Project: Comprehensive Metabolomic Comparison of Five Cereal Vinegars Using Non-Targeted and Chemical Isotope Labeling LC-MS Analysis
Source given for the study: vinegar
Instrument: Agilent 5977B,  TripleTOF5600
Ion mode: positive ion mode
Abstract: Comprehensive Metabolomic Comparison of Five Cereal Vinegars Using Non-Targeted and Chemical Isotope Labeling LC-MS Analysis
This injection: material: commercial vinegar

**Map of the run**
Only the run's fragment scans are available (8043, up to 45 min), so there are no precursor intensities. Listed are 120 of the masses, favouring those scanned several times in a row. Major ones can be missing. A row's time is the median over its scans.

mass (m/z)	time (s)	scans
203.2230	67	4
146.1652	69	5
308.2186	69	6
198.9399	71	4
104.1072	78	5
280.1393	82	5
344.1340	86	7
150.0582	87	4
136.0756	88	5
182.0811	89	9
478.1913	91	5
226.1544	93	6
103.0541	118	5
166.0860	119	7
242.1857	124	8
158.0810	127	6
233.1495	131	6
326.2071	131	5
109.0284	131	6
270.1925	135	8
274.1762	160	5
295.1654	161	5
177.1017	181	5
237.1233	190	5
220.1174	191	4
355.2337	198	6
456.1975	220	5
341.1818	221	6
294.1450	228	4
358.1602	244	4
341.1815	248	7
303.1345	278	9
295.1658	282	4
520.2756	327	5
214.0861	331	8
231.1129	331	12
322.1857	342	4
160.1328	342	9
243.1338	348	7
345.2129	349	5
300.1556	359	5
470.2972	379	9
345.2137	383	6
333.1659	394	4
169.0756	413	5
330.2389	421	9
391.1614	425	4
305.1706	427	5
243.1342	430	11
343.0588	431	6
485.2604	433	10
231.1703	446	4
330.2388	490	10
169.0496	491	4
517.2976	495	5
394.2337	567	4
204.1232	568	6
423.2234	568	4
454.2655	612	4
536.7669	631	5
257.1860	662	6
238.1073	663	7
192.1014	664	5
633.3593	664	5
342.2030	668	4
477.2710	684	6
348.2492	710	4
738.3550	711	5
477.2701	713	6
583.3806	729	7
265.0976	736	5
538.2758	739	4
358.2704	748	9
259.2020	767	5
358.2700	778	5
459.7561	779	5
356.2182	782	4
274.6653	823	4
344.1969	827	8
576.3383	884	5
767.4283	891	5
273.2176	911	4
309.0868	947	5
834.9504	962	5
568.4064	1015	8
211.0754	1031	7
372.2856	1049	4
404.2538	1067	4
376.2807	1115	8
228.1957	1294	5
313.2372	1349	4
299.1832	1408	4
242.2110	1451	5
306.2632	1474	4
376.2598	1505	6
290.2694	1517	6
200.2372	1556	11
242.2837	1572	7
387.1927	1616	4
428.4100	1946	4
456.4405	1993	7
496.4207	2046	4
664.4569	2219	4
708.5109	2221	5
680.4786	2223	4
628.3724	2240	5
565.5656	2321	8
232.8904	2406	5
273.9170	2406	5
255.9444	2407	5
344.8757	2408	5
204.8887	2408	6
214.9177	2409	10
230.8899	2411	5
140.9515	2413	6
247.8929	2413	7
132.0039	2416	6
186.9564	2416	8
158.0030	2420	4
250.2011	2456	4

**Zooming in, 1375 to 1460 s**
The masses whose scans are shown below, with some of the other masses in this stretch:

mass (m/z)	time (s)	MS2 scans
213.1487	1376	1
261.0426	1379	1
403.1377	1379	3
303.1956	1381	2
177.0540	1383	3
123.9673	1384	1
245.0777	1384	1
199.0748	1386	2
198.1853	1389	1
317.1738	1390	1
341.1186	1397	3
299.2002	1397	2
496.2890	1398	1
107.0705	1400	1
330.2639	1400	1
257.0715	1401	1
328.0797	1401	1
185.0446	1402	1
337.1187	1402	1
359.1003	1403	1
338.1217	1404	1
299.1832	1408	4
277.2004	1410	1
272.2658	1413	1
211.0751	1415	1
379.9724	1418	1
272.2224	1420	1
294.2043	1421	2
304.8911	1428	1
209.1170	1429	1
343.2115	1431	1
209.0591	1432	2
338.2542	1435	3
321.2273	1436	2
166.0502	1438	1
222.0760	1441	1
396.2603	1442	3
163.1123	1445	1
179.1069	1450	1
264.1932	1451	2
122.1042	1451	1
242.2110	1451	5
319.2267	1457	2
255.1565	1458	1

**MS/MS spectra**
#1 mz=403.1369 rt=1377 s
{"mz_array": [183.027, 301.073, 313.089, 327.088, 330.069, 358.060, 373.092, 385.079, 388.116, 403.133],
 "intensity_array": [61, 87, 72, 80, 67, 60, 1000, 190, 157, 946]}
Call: No formula scored well. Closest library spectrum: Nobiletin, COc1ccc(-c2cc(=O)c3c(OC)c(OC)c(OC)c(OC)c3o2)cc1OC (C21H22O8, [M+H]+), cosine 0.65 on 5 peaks; too weak to name it.

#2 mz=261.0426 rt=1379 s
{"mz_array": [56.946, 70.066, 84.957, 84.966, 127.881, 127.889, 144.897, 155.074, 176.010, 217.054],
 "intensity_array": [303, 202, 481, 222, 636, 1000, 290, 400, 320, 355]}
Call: Reads as inorganic or metal-containing ion. (p = 0.65)

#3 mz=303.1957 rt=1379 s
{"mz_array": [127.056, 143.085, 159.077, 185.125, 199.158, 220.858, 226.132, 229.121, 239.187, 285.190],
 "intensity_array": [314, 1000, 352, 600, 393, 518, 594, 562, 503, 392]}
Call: Ion formula probably C19H27O3+. Some main peaks are unassigned, so the spectrum may be mixed.

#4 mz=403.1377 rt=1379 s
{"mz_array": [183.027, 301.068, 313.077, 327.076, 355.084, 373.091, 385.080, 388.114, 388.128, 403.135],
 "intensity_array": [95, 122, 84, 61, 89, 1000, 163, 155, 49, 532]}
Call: No formula scored well. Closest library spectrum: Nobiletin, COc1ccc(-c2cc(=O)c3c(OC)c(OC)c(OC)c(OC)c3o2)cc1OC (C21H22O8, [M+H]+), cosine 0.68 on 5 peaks; too weak to name it.

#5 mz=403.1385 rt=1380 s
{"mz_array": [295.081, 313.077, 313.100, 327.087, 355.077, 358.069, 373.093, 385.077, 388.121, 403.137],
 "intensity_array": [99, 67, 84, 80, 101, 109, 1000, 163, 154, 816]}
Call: No formula scored well. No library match.

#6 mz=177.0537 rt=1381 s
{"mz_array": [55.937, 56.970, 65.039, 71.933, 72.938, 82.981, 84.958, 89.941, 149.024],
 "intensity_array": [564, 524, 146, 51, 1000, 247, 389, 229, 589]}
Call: Ion formula probably C10H9O3+. Some main peaks are unassigned, so the spectrum may be mixed.

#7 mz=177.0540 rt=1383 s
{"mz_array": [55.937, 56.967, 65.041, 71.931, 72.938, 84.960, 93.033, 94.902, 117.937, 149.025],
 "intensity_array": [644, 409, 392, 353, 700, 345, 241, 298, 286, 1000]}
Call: Ion formula probably C10H9O3+. Some main peaks are unassigned, so the spectrum may be mixed.

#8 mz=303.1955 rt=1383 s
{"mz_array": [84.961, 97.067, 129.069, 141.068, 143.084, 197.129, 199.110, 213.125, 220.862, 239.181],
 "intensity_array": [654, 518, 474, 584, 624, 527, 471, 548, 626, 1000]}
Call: Ion formula probably C19H27O3+. Some main peaks are unassigned, so the spectrum may be mixed.

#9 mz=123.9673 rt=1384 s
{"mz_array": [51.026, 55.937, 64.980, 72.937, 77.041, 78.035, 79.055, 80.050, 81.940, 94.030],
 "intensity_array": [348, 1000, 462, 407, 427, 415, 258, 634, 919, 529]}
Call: No formula scored well. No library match.

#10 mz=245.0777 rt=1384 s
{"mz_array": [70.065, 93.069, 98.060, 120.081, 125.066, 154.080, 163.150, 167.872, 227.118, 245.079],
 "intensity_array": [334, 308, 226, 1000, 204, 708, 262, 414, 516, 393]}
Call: By mass alone: 93.069 C7H9+, 70.065 C4H8N+. No formula scored well. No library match.

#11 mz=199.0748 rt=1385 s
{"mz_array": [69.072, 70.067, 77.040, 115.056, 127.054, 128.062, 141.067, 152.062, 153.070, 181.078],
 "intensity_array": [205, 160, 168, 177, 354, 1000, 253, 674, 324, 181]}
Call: Precursor loses CH2O2 to 153.070. By mass alone: 127.054 C10H7+. No formula scored well. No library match.

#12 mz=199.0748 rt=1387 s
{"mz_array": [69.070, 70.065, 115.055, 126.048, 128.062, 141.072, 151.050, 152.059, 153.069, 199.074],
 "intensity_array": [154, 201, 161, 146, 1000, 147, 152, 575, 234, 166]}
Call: Precursor loses CH2O2 to 153.069. By mass alone: 115.055 C9H7+, 70.065 C4H8N+, 69.070 C5H9+. No formula scored well. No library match.

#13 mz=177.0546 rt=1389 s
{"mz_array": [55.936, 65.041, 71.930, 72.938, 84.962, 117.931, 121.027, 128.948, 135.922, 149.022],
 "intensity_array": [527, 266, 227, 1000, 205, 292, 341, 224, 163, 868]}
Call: Ion formula probably C10H9O3+. Some main peaks are unassigned, so the spectrum may be mixed.

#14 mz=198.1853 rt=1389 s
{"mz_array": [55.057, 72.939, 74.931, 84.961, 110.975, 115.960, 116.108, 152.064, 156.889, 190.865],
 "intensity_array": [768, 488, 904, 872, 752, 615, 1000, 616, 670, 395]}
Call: No formula scored well. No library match.

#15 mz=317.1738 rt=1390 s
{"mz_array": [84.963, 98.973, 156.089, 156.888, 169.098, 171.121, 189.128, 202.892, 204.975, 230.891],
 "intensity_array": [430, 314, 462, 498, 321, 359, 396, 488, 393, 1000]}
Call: No formula scored well. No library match.

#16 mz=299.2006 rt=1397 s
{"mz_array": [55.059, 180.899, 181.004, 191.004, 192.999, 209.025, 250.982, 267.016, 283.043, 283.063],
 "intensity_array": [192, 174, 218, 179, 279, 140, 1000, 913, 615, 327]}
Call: Ion formula probably C20H27O2+. Another ion of the same compound would help confirm this. Some main peaks are unassigned, so the spectrum may be mixed.

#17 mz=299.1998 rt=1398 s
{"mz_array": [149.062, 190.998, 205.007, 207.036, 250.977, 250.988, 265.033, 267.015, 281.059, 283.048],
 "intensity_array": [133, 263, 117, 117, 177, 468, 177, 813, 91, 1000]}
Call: Ion formula probably C20H27O2+. Another ion of the same compound would help confirm this. Some main peaks are unassigned, so the spectrum may be mixed.

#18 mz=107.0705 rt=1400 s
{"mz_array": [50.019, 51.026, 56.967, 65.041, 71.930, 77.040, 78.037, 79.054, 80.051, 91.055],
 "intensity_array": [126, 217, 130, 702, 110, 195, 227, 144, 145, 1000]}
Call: Ion formula probably C4H11O3+. This spectrum alone may not be enough to confirm it. Some main peaks are unassigned, so the spectrum may be mixed.

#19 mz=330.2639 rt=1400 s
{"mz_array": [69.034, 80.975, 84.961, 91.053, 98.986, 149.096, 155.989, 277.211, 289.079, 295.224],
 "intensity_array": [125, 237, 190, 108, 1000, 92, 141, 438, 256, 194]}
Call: Ion formula probably C18H36NO4+. Another ion of the same compound would help confirm this. Some main peaks are unassigned, so the spectrum may be mixed.

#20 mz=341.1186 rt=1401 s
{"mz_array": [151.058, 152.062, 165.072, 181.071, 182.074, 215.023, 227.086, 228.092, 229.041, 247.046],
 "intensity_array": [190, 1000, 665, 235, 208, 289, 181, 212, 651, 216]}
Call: No formula scored well. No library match.

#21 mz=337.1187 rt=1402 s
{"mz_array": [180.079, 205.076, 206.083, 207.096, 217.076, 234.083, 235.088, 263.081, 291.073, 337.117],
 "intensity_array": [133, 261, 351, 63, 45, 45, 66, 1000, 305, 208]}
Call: Reads as metal adduct ion. (p = 0.51)

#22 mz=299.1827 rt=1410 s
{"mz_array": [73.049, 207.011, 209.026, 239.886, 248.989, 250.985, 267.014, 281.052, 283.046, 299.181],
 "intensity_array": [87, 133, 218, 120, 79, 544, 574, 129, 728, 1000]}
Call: Ion formula probably C14H28NaO5+. Another ion of the same compound would help confirm this. Some main peaks are unassigned, so the spectrum may be mixed.

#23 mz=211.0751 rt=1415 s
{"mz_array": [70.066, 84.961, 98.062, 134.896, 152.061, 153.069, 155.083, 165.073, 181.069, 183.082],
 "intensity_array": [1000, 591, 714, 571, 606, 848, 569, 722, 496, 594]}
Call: Precursor loses CO to 183.082. No formula scored well. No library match.

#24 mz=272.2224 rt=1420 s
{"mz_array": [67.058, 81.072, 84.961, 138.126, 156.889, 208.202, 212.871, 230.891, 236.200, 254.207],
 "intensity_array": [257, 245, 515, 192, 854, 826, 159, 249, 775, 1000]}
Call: Ion formula probably C15H30NO3+. Some main peaks are unassigned, so the spectrum may be mixed.

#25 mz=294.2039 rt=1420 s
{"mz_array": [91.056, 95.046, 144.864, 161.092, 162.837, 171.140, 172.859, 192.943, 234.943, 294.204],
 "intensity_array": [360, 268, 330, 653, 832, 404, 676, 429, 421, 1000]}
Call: Ion formula probably C15H29NNaO3+. Another ion of the same compound would help confirm this.

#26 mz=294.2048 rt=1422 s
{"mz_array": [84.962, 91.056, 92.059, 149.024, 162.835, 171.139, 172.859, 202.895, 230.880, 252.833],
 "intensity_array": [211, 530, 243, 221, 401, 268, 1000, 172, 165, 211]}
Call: Ion formula probably C15H29NNaO3+. Another ion of the same compound would help confirm this. Some main peaks are unassigned, so the spectrum may be mixed.

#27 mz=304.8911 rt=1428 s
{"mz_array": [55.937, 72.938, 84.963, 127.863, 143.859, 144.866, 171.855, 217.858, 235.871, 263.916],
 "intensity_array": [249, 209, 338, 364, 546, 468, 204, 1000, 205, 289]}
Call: Reads as inorganic or metal-containing ion. (p = 0.65)

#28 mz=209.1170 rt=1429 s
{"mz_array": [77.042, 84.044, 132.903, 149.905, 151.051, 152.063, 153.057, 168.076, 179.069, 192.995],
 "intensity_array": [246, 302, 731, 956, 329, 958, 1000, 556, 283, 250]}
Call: By mass alone: 168.076 C7H10N3O2+. No formula scored well. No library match.

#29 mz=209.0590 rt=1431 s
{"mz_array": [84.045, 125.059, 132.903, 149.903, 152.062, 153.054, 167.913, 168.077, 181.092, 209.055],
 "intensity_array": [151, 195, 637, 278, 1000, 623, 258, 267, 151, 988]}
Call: By mass alone: 84.045 C4H6NO+. No formula scored well. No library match.

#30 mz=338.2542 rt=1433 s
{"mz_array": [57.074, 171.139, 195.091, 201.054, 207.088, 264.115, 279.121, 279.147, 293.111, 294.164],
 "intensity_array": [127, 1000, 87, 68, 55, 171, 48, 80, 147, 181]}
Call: Ranked ion formulas (unconfirmed): C16H36NO6+ 0.11. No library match.

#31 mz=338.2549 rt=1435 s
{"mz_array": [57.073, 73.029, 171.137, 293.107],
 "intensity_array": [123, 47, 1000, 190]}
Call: Ion formula probably C16H36NO6+. A better scan would help confirm this.

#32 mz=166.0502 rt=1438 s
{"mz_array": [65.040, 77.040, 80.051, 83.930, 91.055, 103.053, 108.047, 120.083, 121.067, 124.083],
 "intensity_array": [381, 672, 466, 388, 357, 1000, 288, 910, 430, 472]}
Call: Ion formula probably C8H8NO3+. This spectrum alone may not be enough to confirm it. Some main peaks are unassigned, so the spectrum may be mixed.

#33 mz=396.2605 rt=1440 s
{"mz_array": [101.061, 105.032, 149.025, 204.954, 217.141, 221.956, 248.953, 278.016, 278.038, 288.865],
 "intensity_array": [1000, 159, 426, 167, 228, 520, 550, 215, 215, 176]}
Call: No formula scored well. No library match.

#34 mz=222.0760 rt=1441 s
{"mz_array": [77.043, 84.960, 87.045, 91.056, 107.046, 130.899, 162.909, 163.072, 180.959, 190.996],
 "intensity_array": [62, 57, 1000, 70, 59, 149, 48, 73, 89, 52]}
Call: Ion formula probably C11H12NO4+. (p = 0.66).
Peaks: m/z 87.045 C4H7O2+

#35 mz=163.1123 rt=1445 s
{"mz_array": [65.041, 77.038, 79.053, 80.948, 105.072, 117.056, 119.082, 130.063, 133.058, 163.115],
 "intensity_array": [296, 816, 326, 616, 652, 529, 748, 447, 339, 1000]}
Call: No formula scored well. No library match.

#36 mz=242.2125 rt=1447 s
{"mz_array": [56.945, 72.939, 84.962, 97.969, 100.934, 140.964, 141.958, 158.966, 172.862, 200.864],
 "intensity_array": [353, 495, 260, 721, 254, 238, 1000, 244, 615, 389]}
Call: Ion formula probably C14H28NO2+. A better scan would help confirm this. Some main peaks are unassigned, so the spectrum may be mixed.

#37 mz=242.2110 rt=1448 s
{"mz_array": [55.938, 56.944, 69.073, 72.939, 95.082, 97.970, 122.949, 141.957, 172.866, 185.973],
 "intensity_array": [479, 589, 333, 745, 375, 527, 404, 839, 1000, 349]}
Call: Ion formula probably C14H28NO2+. A better scan would help confirm this. Some main peaks are unassigned, so the spectrum may be mixed.

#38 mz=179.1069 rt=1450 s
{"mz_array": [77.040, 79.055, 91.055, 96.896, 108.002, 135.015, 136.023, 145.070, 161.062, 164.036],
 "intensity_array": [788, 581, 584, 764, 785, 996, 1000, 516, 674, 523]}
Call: By mass alone: 91.055 C7H7+. No formula scored well. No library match.

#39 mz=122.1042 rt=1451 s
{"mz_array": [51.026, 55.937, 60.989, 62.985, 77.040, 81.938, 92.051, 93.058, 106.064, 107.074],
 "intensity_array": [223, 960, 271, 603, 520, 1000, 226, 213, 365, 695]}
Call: No formula scored well. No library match.

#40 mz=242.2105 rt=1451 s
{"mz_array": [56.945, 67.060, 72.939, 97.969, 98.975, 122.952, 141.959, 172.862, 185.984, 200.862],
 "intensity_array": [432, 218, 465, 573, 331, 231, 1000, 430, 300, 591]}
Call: Ion formula probably C14H28NO2+. A better scan would help confirm this. Some main peaks are unassigned, so the spectrum may be mixed.

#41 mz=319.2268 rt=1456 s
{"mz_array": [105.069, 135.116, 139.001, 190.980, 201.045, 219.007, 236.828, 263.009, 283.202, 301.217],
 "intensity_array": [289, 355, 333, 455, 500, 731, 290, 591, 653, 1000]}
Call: Composition C20H31O3+; not identified further. Some main peaks are unassigned, so the spectrum may be mixed.

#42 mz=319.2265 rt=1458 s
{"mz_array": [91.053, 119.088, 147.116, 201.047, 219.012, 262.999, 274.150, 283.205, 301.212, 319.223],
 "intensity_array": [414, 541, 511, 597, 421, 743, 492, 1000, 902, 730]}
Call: Precursor loses 2 H2O to 283.205. No formula scored well. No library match.

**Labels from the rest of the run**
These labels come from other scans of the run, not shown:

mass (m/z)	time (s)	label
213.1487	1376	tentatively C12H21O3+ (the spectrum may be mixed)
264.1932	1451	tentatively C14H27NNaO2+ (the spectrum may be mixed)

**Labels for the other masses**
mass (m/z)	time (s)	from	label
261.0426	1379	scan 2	probably an inorganic or metal-containing ion
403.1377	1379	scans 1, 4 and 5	unknown
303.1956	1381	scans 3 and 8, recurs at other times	tentatively C19H27O3+ (the spectrum may be mixed) (perhaps background, or a peak's tail)
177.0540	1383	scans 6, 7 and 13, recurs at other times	tentatively C10H9O3+ (the spectrum may be mixed) (perhaps background, or a peak's tail)
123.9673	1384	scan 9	unknown
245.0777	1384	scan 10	unknown
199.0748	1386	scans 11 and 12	unknown
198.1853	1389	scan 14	unknown
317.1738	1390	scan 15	unknown
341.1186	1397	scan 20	unknown
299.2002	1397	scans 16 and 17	tentatively C20H27O2+ (the spectrum may be mixed)
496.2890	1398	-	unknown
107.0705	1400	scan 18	tentatively C4H11O3+ (the spectrum may be mixed)
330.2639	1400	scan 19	tentatively C18H36NO4+ (the spectrum may be mixed)
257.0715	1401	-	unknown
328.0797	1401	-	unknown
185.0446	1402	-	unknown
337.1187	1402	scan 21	probably a metal adduct ion
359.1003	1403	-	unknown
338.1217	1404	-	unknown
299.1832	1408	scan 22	tentatively C14H28NaO5+ (the spectrum may be mixed)
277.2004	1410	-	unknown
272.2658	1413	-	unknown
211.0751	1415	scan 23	unknown
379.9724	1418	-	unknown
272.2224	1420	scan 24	tentatively C15H30NO3+ (the spectrum may be mixed)
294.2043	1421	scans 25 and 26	tentatively C15H29NNaO3+
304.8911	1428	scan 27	probably an inorganic or metal-containing ion
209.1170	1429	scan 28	unknown
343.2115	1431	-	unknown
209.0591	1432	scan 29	unknown
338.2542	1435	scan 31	tentatively C16H36NO6+
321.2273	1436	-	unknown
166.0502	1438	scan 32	tentatively C8H8NO3+ (the spectrum may be mixed)
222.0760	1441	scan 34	tentatively C11H12NO4+
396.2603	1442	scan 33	unknown
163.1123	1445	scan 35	unknown
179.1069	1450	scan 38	unknown
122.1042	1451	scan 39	unknown
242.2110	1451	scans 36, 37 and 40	tentatively C14H28NO2+ (the spectrum may be mixed)
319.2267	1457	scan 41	probably C20H31O3+ (the spectrum may be mixed)
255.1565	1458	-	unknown